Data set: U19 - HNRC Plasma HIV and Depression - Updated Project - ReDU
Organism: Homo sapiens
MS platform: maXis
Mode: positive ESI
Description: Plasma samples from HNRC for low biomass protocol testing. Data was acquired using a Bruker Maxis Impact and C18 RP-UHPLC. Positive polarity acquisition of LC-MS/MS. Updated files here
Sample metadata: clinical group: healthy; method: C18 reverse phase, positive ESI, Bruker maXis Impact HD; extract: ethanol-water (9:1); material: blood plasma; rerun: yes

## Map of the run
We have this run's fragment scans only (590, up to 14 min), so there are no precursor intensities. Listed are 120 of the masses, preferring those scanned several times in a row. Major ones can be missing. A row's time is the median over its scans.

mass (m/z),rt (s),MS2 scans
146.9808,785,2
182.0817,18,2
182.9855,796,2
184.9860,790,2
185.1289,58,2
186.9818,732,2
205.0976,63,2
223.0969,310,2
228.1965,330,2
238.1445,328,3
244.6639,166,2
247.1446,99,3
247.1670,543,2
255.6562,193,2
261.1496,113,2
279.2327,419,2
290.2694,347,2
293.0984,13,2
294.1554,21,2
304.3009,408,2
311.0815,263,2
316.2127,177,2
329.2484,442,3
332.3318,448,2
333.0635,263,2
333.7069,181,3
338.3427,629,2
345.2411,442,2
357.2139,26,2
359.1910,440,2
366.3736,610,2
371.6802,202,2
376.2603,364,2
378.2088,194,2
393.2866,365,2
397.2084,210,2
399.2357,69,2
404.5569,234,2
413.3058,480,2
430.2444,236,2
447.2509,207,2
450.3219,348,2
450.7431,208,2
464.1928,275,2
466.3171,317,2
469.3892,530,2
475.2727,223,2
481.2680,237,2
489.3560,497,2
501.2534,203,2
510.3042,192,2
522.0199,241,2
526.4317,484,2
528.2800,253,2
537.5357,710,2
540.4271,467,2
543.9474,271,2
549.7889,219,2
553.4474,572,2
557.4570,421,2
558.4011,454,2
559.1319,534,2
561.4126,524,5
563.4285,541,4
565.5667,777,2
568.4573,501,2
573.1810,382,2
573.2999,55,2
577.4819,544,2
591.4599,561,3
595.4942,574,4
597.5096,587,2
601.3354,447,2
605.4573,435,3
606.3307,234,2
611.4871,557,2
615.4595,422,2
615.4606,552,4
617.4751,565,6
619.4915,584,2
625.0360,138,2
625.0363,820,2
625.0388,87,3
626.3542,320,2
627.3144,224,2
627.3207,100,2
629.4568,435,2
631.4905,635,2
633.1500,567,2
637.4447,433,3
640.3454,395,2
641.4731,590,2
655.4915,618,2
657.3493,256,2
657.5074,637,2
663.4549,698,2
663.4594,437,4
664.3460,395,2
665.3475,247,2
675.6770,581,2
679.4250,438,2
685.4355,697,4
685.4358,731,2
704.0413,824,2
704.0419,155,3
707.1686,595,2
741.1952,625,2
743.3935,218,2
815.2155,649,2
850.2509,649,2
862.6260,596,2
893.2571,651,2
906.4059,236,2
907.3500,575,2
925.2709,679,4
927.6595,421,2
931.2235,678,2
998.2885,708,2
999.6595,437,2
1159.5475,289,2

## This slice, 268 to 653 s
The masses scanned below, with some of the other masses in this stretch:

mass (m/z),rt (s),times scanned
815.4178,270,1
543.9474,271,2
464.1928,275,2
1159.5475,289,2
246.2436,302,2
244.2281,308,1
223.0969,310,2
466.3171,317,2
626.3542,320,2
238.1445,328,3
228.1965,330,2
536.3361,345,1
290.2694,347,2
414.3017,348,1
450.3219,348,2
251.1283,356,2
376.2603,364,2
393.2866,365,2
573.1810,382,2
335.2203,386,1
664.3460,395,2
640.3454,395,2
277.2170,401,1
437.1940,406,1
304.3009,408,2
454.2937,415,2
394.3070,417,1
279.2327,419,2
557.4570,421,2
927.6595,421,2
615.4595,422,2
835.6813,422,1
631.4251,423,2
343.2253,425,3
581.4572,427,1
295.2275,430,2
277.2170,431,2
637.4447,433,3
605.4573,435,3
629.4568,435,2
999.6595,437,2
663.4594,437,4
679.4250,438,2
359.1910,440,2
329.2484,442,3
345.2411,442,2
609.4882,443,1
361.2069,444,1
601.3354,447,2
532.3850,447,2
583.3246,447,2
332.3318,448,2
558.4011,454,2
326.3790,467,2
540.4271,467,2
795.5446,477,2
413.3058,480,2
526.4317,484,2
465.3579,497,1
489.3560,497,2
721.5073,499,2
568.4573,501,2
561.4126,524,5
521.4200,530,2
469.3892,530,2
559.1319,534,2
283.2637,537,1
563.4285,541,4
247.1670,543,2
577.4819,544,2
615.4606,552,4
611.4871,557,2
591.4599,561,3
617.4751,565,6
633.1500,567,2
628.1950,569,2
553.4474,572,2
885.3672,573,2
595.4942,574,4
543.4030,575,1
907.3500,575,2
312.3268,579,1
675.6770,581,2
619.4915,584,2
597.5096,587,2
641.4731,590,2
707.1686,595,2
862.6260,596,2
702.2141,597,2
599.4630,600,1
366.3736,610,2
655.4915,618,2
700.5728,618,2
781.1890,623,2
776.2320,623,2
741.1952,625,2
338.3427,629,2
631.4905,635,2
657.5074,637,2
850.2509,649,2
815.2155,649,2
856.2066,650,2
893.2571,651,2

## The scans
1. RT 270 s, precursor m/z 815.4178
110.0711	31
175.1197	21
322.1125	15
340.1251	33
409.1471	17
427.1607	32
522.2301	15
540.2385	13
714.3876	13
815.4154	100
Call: Fragments with one fitting formula: 110.0711 C5H8N3+. Formula: undetermined. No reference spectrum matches.

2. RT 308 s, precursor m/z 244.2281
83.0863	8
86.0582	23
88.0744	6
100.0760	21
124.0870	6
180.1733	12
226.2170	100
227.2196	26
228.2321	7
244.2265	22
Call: Mass differences fit H2O to 226.2170. Formula candidates: C14H30NO2+ 0.89. If right, neutral C14H29NO2, [M+H]+. Under C14H30NO2+: assigned ions: 226.2170 C14H28NO+, 100.0760 C5H10NO+, 83.0863 C6H11+. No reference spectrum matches.

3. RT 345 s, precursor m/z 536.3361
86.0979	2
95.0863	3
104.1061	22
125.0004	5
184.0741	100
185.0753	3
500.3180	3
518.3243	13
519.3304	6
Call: Tentatively the lipid LPC 18:2;O (C26H50NO8P, [M+H]+).
Assigned peaks:
- 125.0004 = C2H6O4P+
- 184.0741 = C5H15NO4P+
- 518.3243 = C26H49NO7P+ (loss of H2O)

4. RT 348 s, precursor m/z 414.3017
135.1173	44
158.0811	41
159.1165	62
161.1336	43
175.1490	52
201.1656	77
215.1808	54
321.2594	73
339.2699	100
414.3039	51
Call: Mass differences fit C2H5NO2 to 339.2699. Fragments with one fitting formula: 158.0811 C7H12NO3+, 135.1173 C10H15+. Formula: undetermined. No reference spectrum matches.

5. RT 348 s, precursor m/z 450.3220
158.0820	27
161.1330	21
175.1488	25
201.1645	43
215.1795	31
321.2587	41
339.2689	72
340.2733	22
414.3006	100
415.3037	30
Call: [M+H]+ of Glycoursodeoxycholic acid (C26H43NO5); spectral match. CC(CCC(=O)NCC(=O)O)C1CCC2C3C(O)CC4CC(O)CCC4(C)C3CCC12C Alternative with the same formula: glycodeoxycholic acid (CC(CCC(=O)NCC(=O)O)C1CCC2C3CCC4CC(O)CCC4(C)C3CC(O)C12C).
Assigned peaks:
- 158.0820 = C7H12NO3+
- 161.1330 = C12H17+
- 175.1488 = C13H19+
- 201.1645 = C15H21+
- 215.1795 = C16H23+
- 321.2587 = C24H33+
- 339.2689 = C24H35O+
- 414.3006 = C26H40NO3+ (loss of 2 H2O)

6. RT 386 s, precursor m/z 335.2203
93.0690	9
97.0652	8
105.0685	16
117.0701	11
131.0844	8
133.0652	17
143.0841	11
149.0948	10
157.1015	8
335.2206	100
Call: Ion formula probably C18H32NaO4+.
Assigned peaks:
- 97.0652 = C6H9O+
- 117.0701 = C9H9+
- 133.0652 = C9H9O+
- 149.0948 = C8H14NaO+ (loss of C10H18O3)
- 157.1015 = C12H13+
- 335.2206 = C18H32NaO4+ precursor

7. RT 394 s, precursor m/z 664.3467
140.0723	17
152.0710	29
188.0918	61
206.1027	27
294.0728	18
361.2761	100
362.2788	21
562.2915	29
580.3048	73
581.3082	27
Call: Ion C31H55NO12P+, likely [M+H]+ of C31H54NO12P; structure open.
Ranked candidates for C31H54NO12P [M+H]+:
- CCCCCC=CCC=CCC=CCC=CCCCC(=O)OC(CO)COP(=O)(O)OCCNCC1(O)OCC(O)C(O)C1O (in silico): 0.13
- CCCCCC=CCC=CCC=CCC=CCCCC(=O)OCC(O)COP(=O)(O)OCCNCC1(O)OCC(O)C(O)C1O (in silico): 0.06
- other: 0.81
Assigned peaks:
- 152.0710 = C8H10NO2+
- 188.0918 = C8H14NO4+
- 206.1027 = C8H16NO5+
- 562.2915 = C27H47O10P+•
- 580.3048 = C30H47NO8P+

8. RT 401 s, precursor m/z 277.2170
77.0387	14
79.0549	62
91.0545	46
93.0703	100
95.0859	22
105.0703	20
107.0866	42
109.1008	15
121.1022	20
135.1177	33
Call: Tentatively the lipid FA 18:3;O (C18H30O3, [M+H-H2O]+).
Assigned peaks:
- 77.0387 = C6H5+
- 79.0549 = C6H7+ (loss of C12H22O2)
- 91.0545 = C7H7+ (loss of C11H22O2)
- 93.0703 = C7H9+ (loss of C11H20O2)
- 95.0859 = C7H11+ (loss of C11H18O2)
- 105.0703 = C8H9+ (loss of C10H20O2)
- 107.0866 = C8H11+ (loss of C10H18O2)
- 109.1008 = C8H13+ (loss of C10H16O2)
- 121.1022 = C9H13+ (loss of C9H16O2)
- 135.1177 = C10H15+ (loss of C8H14O2)

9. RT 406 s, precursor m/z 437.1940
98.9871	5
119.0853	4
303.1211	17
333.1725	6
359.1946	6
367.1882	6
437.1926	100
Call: Ion formula probably C24H30NaO6+.
Ranked candidates for C24H30O6 [M+Na]+:
- Dimethyldibenzylidene sorbitol, Cc1ccc(C2OC3COC(c4ccc(C)c(C)c4)OC3C(C(O)CO)O2)cc1C: 0.27
- CCc1ccc(C2OC3COC(c4ccc(CC)cc4)OC3C(C(O)CO)O2)cc1: 0.10
- Cc1ccc(C2OC3COC(c4ccc(C)cc4C)OC3C(C(O)CO)O2)c(C)c1: 0.05
- Cc1cc(C)cc(C2OC3COC(c4cc(C)cc(C)c4)OC3C(C(O)CO)O2)c1: 0.03
- other: 0.55
Assigned peaks:
- 119.0853 = C9H11+
- 303.1211 = C15H20NaO5+ (loss of C9H10O)
- 367.1882 = C21H28NaO4+ (loss of C3H2O2)
- 437.1926 = C24H30NaO6+ precursor

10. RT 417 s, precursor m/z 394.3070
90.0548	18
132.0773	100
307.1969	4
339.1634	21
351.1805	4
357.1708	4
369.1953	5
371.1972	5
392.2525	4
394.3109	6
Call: Fragments with one fitting formula: 90.0548 C3H8NO2+. Formula candidates: C22H40N3O3+ 0.16. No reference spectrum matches.

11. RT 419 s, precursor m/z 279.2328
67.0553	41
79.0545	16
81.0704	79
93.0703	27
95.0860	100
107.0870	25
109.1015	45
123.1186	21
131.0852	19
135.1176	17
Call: Probably FA 18:3, C18H30O2, as [M+H]+.
Assigned peaks:
- 67.0553 = C5H7+
- 79.0545 = C6H7+
- 81.0704 = C6H9+ (loss of C12H22O2)
- 93.0703 = C7H9+ (loss of C11H22O2)
- 95.0860 = C7H11+ (loss of C11H20O2)
- 109.1015 = C8H13+ (loss of C10H18O2)
- 131.0852 = C10H11+
- 135.1176 = C10H15+ (loss of C8H16O2)

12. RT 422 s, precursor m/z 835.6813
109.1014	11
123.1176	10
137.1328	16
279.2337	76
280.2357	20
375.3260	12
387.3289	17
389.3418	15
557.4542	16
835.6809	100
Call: Ion formula probably C54H91O6+.

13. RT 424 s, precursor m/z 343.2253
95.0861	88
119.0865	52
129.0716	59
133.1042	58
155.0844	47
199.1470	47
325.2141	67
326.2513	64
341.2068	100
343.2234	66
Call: Ion formula probably C20H32NaO3+.
Assigned peaks:
- 95.0861 = C7H11+
- 119.0865 = C9H11+
- 325.2141 = C20H30NaO2+ (loss of H2O)
- 343.2234 = C20H32NaO3+ precursor

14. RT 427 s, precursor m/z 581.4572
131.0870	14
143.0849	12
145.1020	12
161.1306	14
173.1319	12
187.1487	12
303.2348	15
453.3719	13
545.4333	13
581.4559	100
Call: Ion formula probably C38H61O4+.

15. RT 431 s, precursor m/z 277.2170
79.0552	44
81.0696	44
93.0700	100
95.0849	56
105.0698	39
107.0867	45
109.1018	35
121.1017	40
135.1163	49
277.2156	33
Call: Composition C18H29O2+; not identified further. A better scan would help confirm this.
Assigned peaks:
- 79.0552 = C6H7+ (loss of C12H22O2)
- 81.0696 = C6H9+ (loss of C12H20O2)
- 93.0700 = C7H9+ (loss of C11H20O2)
- 95.0849 = C7H11+ (loss of C11H18O2)
- 105.0698 = C8H9+ (loss of C10H20O2)
- 107.0867 = C8H11+ (loss of C10H18O2)
- 109.1018 = C8H13+ (loss of C10H16O2)
- 121.1017 = C9H13+ (loss of C9H16O2)
- 135.1163 = C10H15+ (loss of C8H14O2)
- 277.2156 = C18H29O2+ precursor

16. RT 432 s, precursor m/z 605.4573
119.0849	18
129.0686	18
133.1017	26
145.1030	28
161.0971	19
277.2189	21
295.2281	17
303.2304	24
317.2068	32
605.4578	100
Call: Ion formula probably C40H61O4+.

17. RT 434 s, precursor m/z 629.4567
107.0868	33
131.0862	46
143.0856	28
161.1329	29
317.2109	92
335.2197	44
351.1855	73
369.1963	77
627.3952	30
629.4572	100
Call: Fragments with one fitting formula: 161.1329 C12H17+, 143.0856 C11H11+, 131.0862 C10H11+. Formula: undetermined. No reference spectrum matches.

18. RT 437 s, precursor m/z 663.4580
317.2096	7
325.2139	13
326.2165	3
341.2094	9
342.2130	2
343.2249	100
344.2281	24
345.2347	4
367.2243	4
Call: Ion formula probably C40H64NaO6+. A better scan would help confirm this.
Assigned peaks:
- 317.2096 = C18H30NaO3+
- 325.2139 = C20H30NaO2+
- 341.2094 = C20H30NaO3+
- 343.2249 = C20H32NaO3+
- 367.2243 = C22H32NaO3+

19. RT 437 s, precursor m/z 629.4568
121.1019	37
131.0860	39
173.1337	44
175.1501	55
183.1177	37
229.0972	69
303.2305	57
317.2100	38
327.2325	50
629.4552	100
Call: Fragments with one fitting formula: 131.0860 C10H11+, 121.1019 C9H13+. Formula: undetermined. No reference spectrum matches.

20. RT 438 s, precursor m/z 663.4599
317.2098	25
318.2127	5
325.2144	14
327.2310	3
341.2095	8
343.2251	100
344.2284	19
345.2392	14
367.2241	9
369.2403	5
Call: Ion formula probably C40H64NaO6+. A better scan would help confirm this.
Assigned peaks:
- 317.2098 = C18H30NaO3+
- 325.2144 = C20H30NaO2+
- 341.2095 = C20H30NaO3+
- 343.2251 = C20H32NaO3+
- 367.2241 = C22H32NaO3+
- 369.2403 = C22H34NaO3+

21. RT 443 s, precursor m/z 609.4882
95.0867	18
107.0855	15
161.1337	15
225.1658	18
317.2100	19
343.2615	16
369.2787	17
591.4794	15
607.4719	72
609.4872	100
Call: Ion formula probably C40H65O4+.

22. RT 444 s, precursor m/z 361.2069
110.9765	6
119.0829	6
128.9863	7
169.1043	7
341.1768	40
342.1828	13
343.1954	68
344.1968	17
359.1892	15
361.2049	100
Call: Mass differences fit H2O to 343.1954. Formula: undetermined. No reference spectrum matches.

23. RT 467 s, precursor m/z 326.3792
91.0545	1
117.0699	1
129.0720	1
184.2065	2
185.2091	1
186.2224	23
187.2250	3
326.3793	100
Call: Composition C22H48N+; not identified further.
Assigned peaks:
- 184.2065 = C12H26N+ (loss of C10H22)
- 186.2224 = C12H28N+ (loss of C10H20)
- 326.3793 = C22H48N+ precursor

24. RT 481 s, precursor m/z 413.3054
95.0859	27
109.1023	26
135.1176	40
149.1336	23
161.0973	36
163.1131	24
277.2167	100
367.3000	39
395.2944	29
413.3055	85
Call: Ion C27H41O3+, likely [M+H]+ of C27H40O3; structure open.
Ranked candidates for C27H40O3 [M+H]+:
- CC(CCCC(C)C1CCC2C3C=CC4=CC(=O)CCC4(C)C3CCC12C)C(=O)O (in silico): 0.15
- COC(=O)CCCCC(C)C1CCC2C3C=CC4=CC(=O)CCC4(C)C3CCC12C: 0.04
- other: 0.81
Assigned peaks:
- 95.0859 = C7H11+
- 109.1023 = C8H13+
- 135.1176 = C10H15+
- 149.1336 = C11H17+
- 161.0973 = C11H13O+
- 163.1131 = C11H15O+
- 277.2167 = C18H29O2+ (loss of C9H12O)
- 367.3000 = C26H39O+ (loss of CH2O2)
- 395.2944 = C27H39O2+ (loss of H2O)
- 413.3055 = C27H41O3+ precursor

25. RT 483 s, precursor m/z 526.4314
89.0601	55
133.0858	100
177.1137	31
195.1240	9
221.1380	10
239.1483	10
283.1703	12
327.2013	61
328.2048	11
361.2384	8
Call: Ion C27H60NO8+, likely [M+NH4]+ of C27H56O8; structure open.
Ranked candidates for C27H56O8 [M+NH4]+:
- CCCCCCCCCCCCCOCCOCCOCCOCCOCCOCCOCCO: 0.19
- CCCCCCCCCCCC(C)OCCOCCOCCOCCOCCOCCOCCO (in silico): 0.10
- other: 0.71
Assigned peaks:
- 195.1240 = C8H19O5+
- 327.2013 = C14H31O8+ (loss of C13H29N)

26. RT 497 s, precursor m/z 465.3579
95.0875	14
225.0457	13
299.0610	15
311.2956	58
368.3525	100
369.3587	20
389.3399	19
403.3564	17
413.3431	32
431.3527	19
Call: Likely siloxane background ion. A better scan would help confirm this.

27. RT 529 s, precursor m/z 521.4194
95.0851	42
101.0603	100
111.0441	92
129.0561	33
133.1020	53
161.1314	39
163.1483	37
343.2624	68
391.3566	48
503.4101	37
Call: Mass differences fit H2O to 503.4101. Fragments with one fitting formula: 163.1483 C12H19+, 133.1020 C10H13+, 111.0441 C6H7O2+, 101.0603 C5H9O2+. Formula: undetermined. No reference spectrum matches.

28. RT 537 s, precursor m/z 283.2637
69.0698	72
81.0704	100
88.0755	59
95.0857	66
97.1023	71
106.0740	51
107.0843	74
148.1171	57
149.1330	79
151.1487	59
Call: Composition C18H35O2+; not identified further.
Assigned peaks:
- 69.0698 = C5H9+
- 81.0704 = C6H9+
- 95.0857 = C7H11+ (loss of C11H24O2)
- 97.1023 = C7H13+ (loss of C11H22O2)
- 149.1330 = C11H17+
- 151.1487 = C11H19+ (loss of C7H16O2)

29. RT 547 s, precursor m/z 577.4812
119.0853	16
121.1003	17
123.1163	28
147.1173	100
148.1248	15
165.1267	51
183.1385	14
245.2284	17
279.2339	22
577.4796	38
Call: Fragments with one fitting formula: 147.1173 C11H15+, 119.0853 C9H11+. Formula: undetermined. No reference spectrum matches.

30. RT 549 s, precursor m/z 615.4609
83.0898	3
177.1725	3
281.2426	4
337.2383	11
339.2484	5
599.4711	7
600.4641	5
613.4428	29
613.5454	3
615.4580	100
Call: Ion formula probably C36H64NaO6+. A better scan would help confirm this.

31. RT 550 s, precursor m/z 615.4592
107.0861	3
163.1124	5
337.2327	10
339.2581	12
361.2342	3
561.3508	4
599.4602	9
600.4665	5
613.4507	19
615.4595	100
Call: Ion formula probably C36H64NaO6+. A better scan would help confirm this.

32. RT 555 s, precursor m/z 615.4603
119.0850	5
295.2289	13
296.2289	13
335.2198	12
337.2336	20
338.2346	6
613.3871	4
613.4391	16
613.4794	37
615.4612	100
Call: Ion formula probably C36H64NaO6+. A better scan would help confirm this.

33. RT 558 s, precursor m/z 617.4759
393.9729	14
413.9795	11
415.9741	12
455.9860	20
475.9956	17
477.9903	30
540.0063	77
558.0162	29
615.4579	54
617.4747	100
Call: Ion formula probably C36H66NaO6+. Another ion of the same compound would help confirm this. Much of the strong signal is not assigned to this ion.

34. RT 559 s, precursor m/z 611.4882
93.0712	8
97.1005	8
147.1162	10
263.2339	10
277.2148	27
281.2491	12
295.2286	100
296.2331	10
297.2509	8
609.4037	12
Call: Formula: undetermined. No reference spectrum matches.

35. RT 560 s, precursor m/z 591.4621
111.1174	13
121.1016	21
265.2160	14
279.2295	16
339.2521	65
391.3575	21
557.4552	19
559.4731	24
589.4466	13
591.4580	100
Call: Fragments with one fitting formula: 121.1016 C9H13+, 111.1174 C8H15+. Formula: undetermined. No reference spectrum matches.

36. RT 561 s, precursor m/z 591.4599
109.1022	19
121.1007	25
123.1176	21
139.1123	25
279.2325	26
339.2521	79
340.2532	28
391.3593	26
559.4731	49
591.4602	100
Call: Fragments with one fitting formula: 139.1123 C9H15O+, 123.1176 C9H15+. Formula: undetermined. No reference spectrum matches.

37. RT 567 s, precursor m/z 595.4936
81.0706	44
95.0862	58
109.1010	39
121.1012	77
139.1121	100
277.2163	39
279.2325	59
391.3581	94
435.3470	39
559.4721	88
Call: Ion C36H67O6+, likely [M+H]+ of C36H66O6; structure open.
Assigned peaks:
- 81.0706 = C6H9+
- 95.0862 = C7H11+
- 109.1010 = C8H13+
- 121.1012 = C9H13+
- 139.1121 = C9H15O+
- 277.2163 = C18H29O2+
- 279.2325 = C18H31O2+
- 391.3581 = C26H47O2+
- 435.3470 = C27H47O4+ (loss of C9H20O2)
- 559.4721 = C36H63O4+ (loss of 2 H2O)

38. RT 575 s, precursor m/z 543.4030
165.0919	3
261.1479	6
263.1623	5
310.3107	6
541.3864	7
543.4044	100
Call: Ion formula probably C32H56NaO5+.

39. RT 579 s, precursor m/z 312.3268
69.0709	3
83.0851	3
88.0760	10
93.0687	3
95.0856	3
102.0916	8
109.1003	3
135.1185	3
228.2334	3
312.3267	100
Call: Ion C20H42NO+, likely [M+H]+ of C20H41NO; structure open.
Ranked candidates for C20H41NO [M+H]+:
- Icosanamide, CCCCCCCCCCCCCCCCCCCC(N)=O: 0.28
- other: 0.72
Assigned peaks:
- 69.0709 = C5H9+
- 83.0851 = C6H11+
- 88.0760 = C4H10NO+
- 95.0856 = C7H11+
- 102.0916 = C5H12NO+
- 228.2334 = C14H30NO+ (loss of C6H12)
- 312.3267 = C20H42NO+ precursor

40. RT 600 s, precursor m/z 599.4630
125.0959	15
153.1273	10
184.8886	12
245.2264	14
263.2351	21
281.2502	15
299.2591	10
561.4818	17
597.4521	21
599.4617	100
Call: Formula: undetermined. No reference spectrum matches.

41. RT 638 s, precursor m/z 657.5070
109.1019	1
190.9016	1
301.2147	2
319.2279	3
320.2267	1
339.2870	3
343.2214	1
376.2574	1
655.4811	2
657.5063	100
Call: Ion formula probably C39H70NaO6+.
Assigned peaks:
- 109.1019 = C8H13+
- 301.2147 = C18H30NaO2+
- 319.2279 = C20H31O3+
- 339.2870 = C19H40NaO3+
- 657.5063 = C39H70NaO6+ precursor

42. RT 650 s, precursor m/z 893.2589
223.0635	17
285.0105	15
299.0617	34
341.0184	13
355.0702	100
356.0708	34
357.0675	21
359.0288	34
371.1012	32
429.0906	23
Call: Likely siloxane background ion.

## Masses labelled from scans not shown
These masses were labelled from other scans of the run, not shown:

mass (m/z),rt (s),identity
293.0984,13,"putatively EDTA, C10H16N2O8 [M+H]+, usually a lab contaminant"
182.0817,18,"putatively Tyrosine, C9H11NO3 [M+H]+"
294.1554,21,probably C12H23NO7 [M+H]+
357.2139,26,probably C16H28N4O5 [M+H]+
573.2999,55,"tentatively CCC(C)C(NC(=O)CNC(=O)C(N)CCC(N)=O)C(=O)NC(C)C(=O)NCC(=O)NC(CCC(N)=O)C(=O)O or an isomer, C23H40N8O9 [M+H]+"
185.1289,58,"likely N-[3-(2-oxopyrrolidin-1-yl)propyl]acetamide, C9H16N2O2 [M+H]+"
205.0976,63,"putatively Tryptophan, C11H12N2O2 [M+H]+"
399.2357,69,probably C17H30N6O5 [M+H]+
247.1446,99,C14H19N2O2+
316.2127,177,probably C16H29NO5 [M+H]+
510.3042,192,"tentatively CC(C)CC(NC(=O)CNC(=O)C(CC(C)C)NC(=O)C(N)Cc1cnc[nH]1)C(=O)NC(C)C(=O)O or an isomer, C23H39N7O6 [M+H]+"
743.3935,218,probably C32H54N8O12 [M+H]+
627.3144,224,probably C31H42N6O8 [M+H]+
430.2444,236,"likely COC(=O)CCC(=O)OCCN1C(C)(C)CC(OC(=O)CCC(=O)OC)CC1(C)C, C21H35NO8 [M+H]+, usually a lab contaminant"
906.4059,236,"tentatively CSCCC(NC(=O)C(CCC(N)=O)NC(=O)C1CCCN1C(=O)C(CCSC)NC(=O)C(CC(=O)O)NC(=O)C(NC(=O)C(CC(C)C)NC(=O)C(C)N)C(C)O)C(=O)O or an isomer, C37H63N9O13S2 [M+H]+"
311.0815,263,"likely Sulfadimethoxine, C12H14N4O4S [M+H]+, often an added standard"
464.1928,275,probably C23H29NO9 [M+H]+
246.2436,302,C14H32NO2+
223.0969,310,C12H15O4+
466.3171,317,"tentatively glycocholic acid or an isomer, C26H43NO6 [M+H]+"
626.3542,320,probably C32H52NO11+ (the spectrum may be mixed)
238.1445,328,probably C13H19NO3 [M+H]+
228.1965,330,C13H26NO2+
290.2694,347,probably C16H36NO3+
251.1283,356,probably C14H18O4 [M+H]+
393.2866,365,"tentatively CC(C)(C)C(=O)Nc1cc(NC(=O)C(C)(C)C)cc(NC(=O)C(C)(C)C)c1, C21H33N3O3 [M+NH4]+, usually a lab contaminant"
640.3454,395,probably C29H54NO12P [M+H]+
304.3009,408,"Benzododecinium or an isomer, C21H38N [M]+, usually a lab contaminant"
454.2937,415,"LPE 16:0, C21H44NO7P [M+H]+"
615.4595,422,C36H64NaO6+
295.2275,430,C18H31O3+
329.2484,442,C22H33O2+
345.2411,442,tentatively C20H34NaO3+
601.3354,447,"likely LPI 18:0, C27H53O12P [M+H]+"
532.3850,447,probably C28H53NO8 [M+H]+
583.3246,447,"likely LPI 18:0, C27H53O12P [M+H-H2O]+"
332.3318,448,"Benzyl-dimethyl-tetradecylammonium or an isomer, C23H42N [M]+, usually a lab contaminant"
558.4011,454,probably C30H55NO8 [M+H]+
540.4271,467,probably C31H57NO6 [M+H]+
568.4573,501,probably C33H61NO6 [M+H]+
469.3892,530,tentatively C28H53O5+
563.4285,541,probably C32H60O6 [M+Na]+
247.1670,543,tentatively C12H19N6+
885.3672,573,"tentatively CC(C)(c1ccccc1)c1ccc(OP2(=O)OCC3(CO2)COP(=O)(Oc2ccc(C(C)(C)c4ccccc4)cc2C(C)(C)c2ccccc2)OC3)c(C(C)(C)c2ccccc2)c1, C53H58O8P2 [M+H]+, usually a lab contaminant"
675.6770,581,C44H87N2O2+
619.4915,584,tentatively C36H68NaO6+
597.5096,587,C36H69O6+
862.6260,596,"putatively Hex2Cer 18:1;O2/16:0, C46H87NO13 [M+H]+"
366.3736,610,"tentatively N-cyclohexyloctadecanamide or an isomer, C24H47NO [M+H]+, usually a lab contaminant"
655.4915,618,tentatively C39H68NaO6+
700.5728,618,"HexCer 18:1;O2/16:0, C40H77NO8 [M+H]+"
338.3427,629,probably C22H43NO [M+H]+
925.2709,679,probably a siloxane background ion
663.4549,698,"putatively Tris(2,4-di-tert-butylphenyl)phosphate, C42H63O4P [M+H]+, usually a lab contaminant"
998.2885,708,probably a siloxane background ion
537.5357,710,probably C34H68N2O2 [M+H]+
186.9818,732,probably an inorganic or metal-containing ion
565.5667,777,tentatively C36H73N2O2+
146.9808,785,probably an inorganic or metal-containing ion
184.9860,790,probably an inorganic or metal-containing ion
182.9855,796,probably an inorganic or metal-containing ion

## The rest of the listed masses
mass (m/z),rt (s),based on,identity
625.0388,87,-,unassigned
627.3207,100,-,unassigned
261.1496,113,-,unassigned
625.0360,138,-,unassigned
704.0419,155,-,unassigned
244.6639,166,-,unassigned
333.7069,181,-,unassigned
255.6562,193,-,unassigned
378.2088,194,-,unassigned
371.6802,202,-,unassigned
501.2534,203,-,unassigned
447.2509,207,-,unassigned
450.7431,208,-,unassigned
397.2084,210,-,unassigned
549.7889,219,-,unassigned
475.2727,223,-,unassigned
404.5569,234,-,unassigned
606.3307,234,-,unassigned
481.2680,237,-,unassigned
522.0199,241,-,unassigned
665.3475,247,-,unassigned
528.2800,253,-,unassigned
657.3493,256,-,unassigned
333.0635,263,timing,"probably [M+Na]+ of the molecule that gives 311.0815 (likely Sulfadimethoxine), often an added standard"
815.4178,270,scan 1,unassigned
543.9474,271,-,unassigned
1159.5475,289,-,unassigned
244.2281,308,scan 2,unassigned
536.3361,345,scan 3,"tentatively LPC 18:2;O, C26H50NO8P [M+H]+"
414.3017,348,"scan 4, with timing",probably [M+H-2H2O]+ of the molecule that gives 450.3219 (putatively Glycoursodeoxycholic acid or an isomer)
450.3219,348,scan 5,"putatively Glycoursodeoxycholic acid or an isomer, C26H43NO5 [M+H]+"
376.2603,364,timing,"probably [M+H]+ of the molecule that gives 393.2866 (C21H33N3O3), usually a lab contaminant"
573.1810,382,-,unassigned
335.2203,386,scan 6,tentatively C18H32NaO4+
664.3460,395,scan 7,probably C31H54NO12P [M+H]+
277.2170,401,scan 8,"tentatively FA 18:3;O, C18H30O3 [M+H-H2O]+"
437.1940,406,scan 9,tentatively C24H30NaO6+
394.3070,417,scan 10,unassigned
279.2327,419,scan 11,"likely FA 18:3, C18H30O2 [M+H]+"
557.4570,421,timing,probably [2M+H]+ of the molecule that gives 279.2327 (likely FA 18:3)
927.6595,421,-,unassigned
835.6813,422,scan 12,tentatively C54H91O6+
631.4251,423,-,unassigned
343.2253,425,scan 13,tentatively C20H32NaO3+
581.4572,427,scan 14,tentatively C38H61O4+
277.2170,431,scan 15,probably C18H29O2+
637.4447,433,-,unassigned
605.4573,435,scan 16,tentatively C40H61O4+
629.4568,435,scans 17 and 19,unassigned
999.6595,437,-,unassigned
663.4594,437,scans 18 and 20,tentatively C40H64NaO6+
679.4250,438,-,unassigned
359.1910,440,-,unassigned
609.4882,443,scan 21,tentatively C40H65O4+
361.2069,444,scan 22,unassigned
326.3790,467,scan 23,C22H48N+
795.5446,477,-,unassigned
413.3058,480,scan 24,probably C27H40O3 [M+H]+
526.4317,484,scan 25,probably C27H56O8 [M+NH4]+
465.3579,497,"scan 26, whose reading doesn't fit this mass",unassigned
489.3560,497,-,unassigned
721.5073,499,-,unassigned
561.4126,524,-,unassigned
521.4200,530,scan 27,unassigned
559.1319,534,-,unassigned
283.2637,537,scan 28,C18H35O2+
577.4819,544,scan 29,unassigned
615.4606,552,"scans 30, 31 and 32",tentatively C36H64NaO6+
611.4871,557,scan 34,unassigned
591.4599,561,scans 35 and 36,unassigned
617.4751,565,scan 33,tentatively C36H66NaO6+ (the spectrum may be mixed)
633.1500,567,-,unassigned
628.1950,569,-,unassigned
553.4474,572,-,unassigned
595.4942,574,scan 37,probably C36H66O6 [M+H]+
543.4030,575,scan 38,tentatively C32H56NaO5+
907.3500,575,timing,"probably [M+Na]+ of the molecule that gives 885.3672 (C53H58O8P2), usually a lab contaminant"
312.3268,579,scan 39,probably C20H41NO [M+H]+
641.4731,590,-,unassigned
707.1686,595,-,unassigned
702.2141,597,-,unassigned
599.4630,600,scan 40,unassigned
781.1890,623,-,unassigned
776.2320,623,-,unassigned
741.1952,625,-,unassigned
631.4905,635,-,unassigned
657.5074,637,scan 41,tentatively C39H70NaO6+
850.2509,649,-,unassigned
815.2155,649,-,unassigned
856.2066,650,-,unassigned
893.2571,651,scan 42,probably a siloxane background ion
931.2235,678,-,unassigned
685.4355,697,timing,"probably [M+Na]+ of the molecule that gives 663.4549 (putatively Tris(2,4-di-tert-butylphenyl)phosphate), usually a lab contaminant"
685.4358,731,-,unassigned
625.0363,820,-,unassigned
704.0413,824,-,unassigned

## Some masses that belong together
- At 263 s, 2 masses probably come from one molecule, likely Sulfadimethoxine (C12H14N4O4S), often an added standard: 311.0815 [M+H]+ and 333.0635 [M+Na]+.
- At 348 s, 2 masses probably come from one molecule, putatively Glycoursodeoxycholic acid or an isomer (C26H43NO5): 450.3219 [M+H]+ and 414.3017 [M+H-2H2O]+.
- At 365 s, 2 masses probably come from one molecule, tentatively CC(C)(C)C(=O)Nc1cc(NC(=O)C(C)(C)C)cc(NC(=O)C(C)(C)C)c1 (C21H33N3O3), usually a lab contaminant: 393.2866 [M+NH4]+ and 376.2603 [M+H]+.
- At 419 s, 2 masses probably come from one molecule, likely FA 18:3 (C18H30O2): 279.2327 [M+H]+ and 557.4570 [2M+H]+.
- At 573 s, 2 masses probably come from one molecule, tentatively CC(C)(c1ccccc1)c1ccc(OP2(=O)OCC3(CO2)COP(=O)(Oc2ccc(C(C)(C)c4ccccc4)cc2C(C)(C)c2ccccc2)OC3)c(C(C)(C)c2ccccc2)c1 (C53H58O8P2), usually a lab contaminant: 885.3672 [M+H]+ and 907.3500 [M+Na]+.
- At 698 s, 2 masses probably come from one molecule, putatively Tris(2,4-di-tert-butylphenyl)phosphate (C42H63O4P), usually a lab contaminant: 663.4549 [M+H]+ and 685.4355 [M+Na]+.